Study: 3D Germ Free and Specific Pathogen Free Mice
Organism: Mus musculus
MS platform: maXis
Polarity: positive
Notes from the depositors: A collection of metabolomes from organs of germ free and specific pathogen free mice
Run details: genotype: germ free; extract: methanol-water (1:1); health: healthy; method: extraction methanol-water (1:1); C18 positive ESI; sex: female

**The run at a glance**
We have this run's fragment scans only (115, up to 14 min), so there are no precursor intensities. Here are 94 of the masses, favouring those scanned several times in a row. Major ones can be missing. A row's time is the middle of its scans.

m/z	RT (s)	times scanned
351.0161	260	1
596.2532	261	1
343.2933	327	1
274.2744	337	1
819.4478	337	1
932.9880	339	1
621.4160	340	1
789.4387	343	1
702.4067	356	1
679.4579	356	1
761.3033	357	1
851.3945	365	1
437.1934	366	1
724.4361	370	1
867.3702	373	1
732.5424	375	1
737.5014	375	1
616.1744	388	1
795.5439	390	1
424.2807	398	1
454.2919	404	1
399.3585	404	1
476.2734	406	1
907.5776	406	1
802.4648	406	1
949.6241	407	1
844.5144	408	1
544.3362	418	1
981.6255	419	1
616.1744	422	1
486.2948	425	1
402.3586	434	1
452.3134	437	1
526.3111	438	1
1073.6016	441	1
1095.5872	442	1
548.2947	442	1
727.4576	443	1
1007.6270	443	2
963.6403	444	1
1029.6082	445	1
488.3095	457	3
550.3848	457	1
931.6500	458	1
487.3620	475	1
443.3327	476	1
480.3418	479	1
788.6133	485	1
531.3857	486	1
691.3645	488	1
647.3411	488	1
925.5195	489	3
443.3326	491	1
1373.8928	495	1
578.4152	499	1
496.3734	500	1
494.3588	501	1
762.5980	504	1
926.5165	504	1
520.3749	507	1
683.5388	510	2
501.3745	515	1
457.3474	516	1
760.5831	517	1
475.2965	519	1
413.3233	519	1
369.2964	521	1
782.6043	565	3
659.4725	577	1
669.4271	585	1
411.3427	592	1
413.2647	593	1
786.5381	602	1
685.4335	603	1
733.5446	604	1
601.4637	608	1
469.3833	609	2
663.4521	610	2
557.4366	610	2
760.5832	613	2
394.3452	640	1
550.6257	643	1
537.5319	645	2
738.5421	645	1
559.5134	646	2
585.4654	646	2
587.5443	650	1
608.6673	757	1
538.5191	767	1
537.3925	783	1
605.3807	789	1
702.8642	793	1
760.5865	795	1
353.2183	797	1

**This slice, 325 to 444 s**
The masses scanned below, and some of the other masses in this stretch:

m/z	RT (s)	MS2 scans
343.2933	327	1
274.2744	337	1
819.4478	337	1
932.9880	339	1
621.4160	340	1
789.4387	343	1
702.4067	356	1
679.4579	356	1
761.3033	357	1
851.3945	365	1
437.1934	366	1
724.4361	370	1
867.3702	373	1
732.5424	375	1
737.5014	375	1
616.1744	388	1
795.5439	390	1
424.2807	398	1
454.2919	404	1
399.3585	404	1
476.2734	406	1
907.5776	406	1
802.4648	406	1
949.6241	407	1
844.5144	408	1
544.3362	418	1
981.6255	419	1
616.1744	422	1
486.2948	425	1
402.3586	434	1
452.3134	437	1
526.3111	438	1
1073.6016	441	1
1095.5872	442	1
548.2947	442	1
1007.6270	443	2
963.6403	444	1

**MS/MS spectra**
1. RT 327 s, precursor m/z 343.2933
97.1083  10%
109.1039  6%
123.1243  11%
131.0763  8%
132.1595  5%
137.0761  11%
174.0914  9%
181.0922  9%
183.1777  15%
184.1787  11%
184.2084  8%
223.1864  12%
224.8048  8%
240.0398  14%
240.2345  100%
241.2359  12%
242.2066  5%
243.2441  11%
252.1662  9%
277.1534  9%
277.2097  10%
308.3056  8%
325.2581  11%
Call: Tentative composition C19H39N2O3+.

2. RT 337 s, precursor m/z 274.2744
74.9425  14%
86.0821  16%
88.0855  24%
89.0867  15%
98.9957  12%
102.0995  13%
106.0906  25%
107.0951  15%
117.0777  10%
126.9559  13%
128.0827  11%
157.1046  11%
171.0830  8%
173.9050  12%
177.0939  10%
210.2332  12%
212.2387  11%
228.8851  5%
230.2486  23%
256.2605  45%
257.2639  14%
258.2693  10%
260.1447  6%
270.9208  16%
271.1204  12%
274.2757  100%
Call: Tentative composition C16H36NO2+. Some main peaks are unassigned, so the spectrum may be mixed.

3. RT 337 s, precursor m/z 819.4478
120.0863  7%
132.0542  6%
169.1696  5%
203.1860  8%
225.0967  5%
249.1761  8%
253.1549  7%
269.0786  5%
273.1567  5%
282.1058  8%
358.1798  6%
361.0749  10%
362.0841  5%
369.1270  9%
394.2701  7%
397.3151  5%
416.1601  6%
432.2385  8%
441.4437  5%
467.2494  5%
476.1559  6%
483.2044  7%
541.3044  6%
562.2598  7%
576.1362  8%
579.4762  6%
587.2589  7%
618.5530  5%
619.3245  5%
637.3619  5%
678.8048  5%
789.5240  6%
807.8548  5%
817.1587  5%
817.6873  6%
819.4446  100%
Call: Tentative composition C42H68NaO14+. A better scan would help confirm this.

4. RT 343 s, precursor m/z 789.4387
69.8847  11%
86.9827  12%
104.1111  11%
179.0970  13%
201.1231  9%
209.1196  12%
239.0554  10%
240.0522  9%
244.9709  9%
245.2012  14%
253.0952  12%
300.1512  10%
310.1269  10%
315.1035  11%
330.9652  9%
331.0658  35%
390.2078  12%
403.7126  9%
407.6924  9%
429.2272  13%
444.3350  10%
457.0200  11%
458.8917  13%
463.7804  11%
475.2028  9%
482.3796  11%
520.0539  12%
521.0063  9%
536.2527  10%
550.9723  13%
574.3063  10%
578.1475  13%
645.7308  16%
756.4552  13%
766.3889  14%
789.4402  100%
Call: Tentative composition C41H66NaO13+. A better scan would help confirm this.

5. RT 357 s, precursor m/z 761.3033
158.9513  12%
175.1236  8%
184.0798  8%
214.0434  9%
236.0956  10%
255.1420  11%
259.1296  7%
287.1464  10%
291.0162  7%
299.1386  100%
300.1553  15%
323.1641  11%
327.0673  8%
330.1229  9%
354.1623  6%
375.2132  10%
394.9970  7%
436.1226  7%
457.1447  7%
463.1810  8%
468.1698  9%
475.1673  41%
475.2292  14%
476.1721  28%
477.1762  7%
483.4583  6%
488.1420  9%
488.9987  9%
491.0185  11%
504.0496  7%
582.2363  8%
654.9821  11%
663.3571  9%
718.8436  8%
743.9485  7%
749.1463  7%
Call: Tentative composition C39H45N4O12+. Estimated probability 0.58.
Chance of each structure for C39H44N4O12 [M+H]+:
- Bilirubin glucuronide, C=CC1=C(C)C(=Cc2[nH]c(Cc3[nH]c(C=C4NC(=O)C(C)=C4C=C)c(C)c3CCC(=O)O)c(CCC(=O)OC3OC(C(=O)O)C(O)C(O)C3O)c2C)NC1=O (24%)
- mono(glucosyluronic acid)bilirubin, C=CC1=C(C)C(=Cc2[nH]c(Cc3[nH]c(C=C4NC(=O)C(C)=C4C=C)c(C)c3CCC(=O)OC3OC(C(=O)O)C(O)C(O)C3O)c(CCC(=O)O)c2C)NC1=O (11%)
- C=CC1=C(C)C(=Cc2[nH]c(Cc3[nH]c(C=C4NC(=O)C(C)=C4C=C)c(C)c3CCC(=O)O)c(CCC(=O)OC3C(O)OC(C(=O)O)C(O)C3O)c2C)NC1=O (5%)
- C=CC1=C(C)C(=Cc2[nH]c(Cc3[nH]c(C=C4NC(=O)C(C)=C4C=C)c(C)c3CCC(=O)OC3C(O)C(O)OC(C(=O)O)C3O)c(CCC(=O)O)c2C)NC1=O (4%)
- other (56%)
Peaks:
- m/z 175.1236 C11H15N2+
- m/z 259.1296 C11H19N2O5+
- m/z 287.1464 C9H23N2O8+
- m/z 299.1386 C17H19N2O3+
- m/z 300.1553 C13H22N3O5+
- m/z 323.1641 C21H23O3+
- m/z 330.1229 C20H16N3O2+
- m/z 375.2132 C17H31N2O7+
- m/z 436.1226 C20H22NO10+
- m/z 457.1447 C19H25N2O11+
- m/z 476.1721 C27H26NO7+

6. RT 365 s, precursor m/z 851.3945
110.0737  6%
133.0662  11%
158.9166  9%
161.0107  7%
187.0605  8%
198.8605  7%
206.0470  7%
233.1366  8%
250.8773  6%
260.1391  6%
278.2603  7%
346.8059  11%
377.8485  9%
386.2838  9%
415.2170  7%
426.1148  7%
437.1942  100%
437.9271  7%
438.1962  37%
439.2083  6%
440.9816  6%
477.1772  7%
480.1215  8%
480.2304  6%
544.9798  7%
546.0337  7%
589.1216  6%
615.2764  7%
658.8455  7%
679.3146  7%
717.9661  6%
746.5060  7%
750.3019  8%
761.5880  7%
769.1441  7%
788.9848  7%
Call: Tentative composition C48H60NaO12+. A better scan would help confirm this. Estimated probability 0.70.
Peaks:
- m/z 187.0605 C8H11O5+
- m/z 415.2170 C17H35O11+
- m/z 477.1772 C24H29O10+
- m/z 679.3146 C38H47O11+ (loss of C10H13NaO)

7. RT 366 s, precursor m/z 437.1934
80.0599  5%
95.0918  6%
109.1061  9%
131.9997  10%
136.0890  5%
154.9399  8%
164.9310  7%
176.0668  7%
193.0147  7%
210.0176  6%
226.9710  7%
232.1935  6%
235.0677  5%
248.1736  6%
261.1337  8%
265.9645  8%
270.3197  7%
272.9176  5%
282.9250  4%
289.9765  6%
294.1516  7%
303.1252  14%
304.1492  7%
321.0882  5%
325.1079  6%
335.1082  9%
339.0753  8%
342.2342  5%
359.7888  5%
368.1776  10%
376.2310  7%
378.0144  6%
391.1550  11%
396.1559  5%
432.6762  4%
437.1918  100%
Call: Tentative composition C24H30NaO6+. A better scan would help confirm this.

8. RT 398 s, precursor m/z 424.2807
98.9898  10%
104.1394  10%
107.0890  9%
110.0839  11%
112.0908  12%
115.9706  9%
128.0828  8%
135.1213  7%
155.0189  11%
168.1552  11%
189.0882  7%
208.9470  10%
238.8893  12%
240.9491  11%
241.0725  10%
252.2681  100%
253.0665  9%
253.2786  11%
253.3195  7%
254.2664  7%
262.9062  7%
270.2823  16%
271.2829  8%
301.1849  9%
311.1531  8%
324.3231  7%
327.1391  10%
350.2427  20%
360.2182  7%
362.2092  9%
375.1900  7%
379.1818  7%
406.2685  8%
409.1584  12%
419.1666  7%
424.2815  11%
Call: Tentative composition C20H43NO6P+.

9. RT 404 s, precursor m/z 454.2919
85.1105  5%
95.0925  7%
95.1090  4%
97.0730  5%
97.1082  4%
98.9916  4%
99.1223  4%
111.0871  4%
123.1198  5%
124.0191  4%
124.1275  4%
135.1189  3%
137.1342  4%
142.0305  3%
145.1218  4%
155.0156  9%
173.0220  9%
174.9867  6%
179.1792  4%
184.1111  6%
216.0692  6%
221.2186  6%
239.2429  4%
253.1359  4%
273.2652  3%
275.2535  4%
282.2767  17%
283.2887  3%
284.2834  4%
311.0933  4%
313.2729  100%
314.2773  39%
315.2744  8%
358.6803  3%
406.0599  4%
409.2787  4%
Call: lysophosphatidylethanolamine; LPE 16:0; C21H44NO7P; [M+H]+. Branching and the place of the chain on the backbone are not determined.
Peaks:
- m/z 173.0220 C3H10O6P+
- m/z 179.1792 C13H23+
- m/z 184.1111 C13H14N+
- m/z 313.2729 C19H37O3+ (loss of C2H8NO4P)

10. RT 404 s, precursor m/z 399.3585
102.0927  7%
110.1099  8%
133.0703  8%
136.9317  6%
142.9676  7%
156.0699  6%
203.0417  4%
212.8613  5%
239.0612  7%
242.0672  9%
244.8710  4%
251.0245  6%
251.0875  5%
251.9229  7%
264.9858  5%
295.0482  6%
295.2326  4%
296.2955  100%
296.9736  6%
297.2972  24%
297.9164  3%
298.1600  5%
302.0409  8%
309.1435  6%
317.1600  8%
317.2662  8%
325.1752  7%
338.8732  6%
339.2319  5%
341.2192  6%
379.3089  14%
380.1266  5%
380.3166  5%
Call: Likely formula C23H46N2O3 ([M+H]+, ion C23H47N2O3+). Estimated probability 0.90.
Chance of each structure for C23H46N2O3 [M+H]+:
- pendecamaine, CCCCCCCCCCCCCCCC(=O)NCCC[N+](C)(C)CC(=O)[O-] (49%)
- other (51%)
Peaks:
- m/z 296.2955 C19H38NO+ (loss of C4H9NO2)

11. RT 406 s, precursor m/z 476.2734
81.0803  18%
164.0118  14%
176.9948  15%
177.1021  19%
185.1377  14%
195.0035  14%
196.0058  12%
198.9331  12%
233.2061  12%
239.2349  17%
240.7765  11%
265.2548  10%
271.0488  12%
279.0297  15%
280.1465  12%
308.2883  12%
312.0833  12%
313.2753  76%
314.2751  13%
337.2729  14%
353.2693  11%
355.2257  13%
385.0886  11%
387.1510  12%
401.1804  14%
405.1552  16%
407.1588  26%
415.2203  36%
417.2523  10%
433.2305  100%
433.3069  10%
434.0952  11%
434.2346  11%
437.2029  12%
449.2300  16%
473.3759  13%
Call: Elutes with scan 9, and together they fit one molecule, C21H44NO7P, as [M+H]+ there and [M+Na]+ here. A weak lead: LPE 16:0, C21H44NO7P, [M+Na]+.

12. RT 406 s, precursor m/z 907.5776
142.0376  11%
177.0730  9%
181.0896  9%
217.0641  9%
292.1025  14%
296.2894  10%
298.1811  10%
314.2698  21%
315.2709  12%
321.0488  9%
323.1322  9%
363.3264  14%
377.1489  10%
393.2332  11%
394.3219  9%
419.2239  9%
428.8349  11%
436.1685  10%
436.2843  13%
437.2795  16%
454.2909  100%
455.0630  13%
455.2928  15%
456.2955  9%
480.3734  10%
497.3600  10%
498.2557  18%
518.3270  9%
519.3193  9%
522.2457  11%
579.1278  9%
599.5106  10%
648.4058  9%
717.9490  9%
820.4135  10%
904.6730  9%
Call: Appears at about the same time as scan 9, and the two masses fit one molecule, C21H44NO7P, as [M+H]+ there and [2M+H]+ here. The ion is then C42H89N2O14P2+.
Peaks:
- m/z 142.0376 C5H6N2O3+•
- m/z 298.1811 C19H24NO2+
- m/z 314.2698 C18H36NO3+
- m/z 363.3264 C24H43O2+

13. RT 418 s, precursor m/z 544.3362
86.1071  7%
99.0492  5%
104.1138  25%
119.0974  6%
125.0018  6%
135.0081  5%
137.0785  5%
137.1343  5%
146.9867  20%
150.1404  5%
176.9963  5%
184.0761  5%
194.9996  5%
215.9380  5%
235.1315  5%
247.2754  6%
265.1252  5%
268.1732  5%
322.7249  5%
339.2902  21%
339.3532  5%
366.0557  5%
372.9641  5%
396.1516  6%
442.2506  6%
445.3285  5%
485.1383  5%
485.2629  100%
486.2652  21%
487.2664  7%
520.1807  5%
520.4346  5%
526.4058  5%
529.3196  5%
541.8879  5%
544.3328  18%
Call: Likely formula C26H52NO7P ([M+Na]+, ion C26H52NNaO7P+). Estimated probability 0.75. Likely class: Glycerophospholipids.
Peaks:
- m/z 184.0761 C12H10NO+
- m/z 339.2902 C21H39O3+
- m/z 485.2629 C23H43NaO7P+ (loss of C3H9N)
- m/z 544.3328 precursor

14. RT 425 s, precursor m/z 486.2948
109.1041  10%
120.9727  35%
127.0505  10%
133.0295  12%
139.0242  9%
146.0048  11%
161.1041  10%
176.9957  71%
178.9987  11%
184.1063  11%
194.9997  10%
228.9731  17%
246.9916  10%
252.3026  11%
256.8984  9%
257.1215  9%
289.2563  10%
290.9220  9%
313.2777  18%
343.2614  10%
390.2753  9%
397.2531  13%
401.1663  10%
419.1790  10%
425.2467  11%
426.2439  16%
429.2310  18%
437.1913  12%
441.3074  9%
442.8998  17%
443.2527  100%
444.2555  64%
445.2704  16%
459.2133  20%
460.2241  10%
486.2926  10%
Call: Tentative composition C23H46NNaO6P+.

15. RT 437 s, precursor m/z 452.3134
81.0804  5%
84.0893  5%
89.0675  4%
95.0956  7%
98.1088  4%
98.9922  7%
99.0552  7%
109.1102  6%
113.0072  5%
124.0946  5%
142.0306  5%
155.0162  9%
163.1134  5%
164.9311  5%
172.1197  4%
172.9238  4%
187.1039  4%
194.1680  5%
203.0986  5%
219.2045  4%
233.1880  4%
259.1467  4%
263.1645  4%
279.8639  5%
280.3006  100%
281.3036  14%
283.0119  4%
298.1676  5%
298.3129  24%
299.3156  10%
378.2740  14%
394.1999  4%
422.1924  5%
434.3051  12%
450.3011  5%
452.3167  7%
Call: Tentative composition C22H47NO6P+. Estimated probability 0.84.
Peaks:
- m/z 280.3006 C19H38N+ (loss of C3H9O6P)
- m/z 434.3051 C22H45NO5P+ (loss of H2O)
- m/z 452.3167 precursor

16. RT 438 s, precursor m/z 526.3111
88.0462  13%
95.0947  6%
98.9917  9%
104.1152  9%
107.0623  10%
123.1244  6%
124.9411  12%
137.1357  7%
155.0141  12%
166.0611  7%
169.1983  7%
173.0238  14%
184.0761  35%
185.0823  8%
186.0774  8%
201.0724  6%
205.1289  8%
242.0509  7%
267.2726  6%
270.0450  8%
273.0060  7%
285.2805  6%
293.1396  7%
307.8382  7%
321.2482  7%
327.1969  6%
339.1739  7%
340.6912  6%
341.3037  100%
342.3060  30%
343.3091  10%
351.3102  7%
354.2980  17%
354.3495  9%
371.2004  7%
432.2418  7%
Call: Probably LPS 18:0, C24H48NO9P, as [M+H]+. Estimated probability 0.75.
Peaks:
- m/z 184.0761 C12H10NO+
- m/z 285.2805 C18H37O2+
- m/z 341.3037 C21H41O3+ (loss of C3H8NO6P)
- m/z 354.2980 C21H40NO3+ (loss of C3H9O6P)

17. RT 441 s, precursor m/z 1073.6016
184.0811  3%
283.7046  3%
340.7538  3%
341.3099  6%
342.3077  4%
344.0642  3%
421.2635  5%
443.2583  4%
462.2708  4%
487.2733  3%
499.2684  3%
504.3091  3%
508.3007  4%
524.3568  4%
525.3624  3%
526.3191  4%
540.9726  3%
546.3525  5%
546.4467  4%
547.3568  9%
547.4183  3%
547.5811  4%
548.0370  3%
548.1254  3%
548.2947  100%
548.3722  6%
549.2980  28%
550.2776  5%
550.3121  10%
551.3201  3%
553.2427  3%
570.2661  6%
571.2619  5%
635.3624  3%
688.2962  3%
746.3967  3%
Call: Elutes with scan 16, and together they fit one molecule, C24H48NO9P, as [M+H]+ there and [2M+Na]+ here. That would make the ion C48H96N2NaO18P2+.

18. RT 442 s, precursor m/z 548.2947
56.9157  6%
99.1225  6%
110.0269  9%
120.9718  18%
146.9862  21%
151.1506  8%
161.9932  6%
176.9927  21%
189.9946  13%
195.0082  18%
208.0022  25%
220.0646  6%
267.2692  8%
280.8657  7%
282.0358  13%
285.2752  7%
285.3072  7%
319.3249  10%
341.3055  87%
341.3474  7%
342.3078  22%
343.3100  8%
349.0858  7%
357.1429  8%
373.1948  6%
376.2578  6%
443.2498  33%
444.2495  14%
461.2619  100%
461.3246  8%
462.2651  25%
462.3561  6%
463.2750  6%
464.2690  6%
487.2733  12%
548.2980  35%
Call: Elutes with scan 16, and together they fit one molecule, C24H48NO9P, as [M+H]+ there and [M+Na]+ here. That would make the ion C24H48NNaO9P+.

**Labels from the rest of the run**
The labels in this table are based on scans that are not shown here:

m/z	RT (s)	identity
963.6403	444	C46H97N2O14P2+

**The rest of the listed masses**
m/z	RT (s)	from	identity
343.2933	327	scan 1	tentatively C19H39N2O3+
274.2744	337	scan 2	tentatively C16H36NO2+ (the spectrum may be mixed)
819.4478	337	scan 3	tentatively C42H68NaO14+
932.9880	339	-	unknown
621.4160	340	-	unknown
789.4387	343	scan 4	tentatively C41H66NaO13+
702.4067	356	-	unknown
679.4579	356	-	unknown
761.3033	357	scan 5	tentatively C39H45N4O12+
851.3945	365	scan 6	tentatively C48H60NaO12+
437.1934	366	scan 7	tentatively C24H30NaO6+
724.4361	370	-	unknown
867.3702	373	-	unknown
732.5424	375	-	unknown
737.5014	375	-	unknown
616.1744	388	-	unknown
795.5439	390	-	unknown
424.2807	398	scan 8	tentatively C20H43NO6P+
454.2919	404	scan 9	LPE 16:0, C21H44NO7P [M+H]+
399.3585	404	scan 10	probably C23H46N2O3 [M+H]+
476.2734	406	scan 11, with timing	probably [M+Na]+ of the molecule that gives 454.2919 (LPE 16:0)
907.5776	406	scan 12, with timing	probably [2M+H]+ of the molecule that gives 454.2919 (LPE 16:0)
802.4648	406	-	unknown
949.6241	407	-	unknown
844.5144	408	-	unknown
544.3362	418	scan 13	probably C26H52NO7P [M+Na]+
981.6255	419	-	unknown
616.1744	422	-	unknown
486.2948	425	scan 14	tentatively C23H46NNaO6P+
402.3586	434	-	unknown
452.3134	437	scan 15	tentatively C22H47NO6P+
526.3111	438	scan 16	likely LPS 18:0, C24H48NO9P [M+H]+
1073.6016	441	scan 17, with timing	probably [2M+Na]+ of the molecule that gives 526.3111 (likely LPS 18:0)
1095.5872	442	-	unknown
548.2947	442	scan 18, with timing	probably [M+Na]+ of the molecule that gives 526.3111 (likely LPS 18:0)
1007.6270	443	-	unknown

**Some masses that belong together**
- At 404 s, 3 masses probably come from one molecule, LPE 16:0 (C21H44NO7P): 454.2919 [M+H]+, 476.2734 [M+Na]+ and 907.5776 [2M+H]+.
- At 438 s, 3 masses probably come from one molecule, likely LPS 18:0 (C24H48NO9P): 526.3111 [M+H]+, 548.2947 [M+Na]+ and 1073.6016 [2M+Na]+.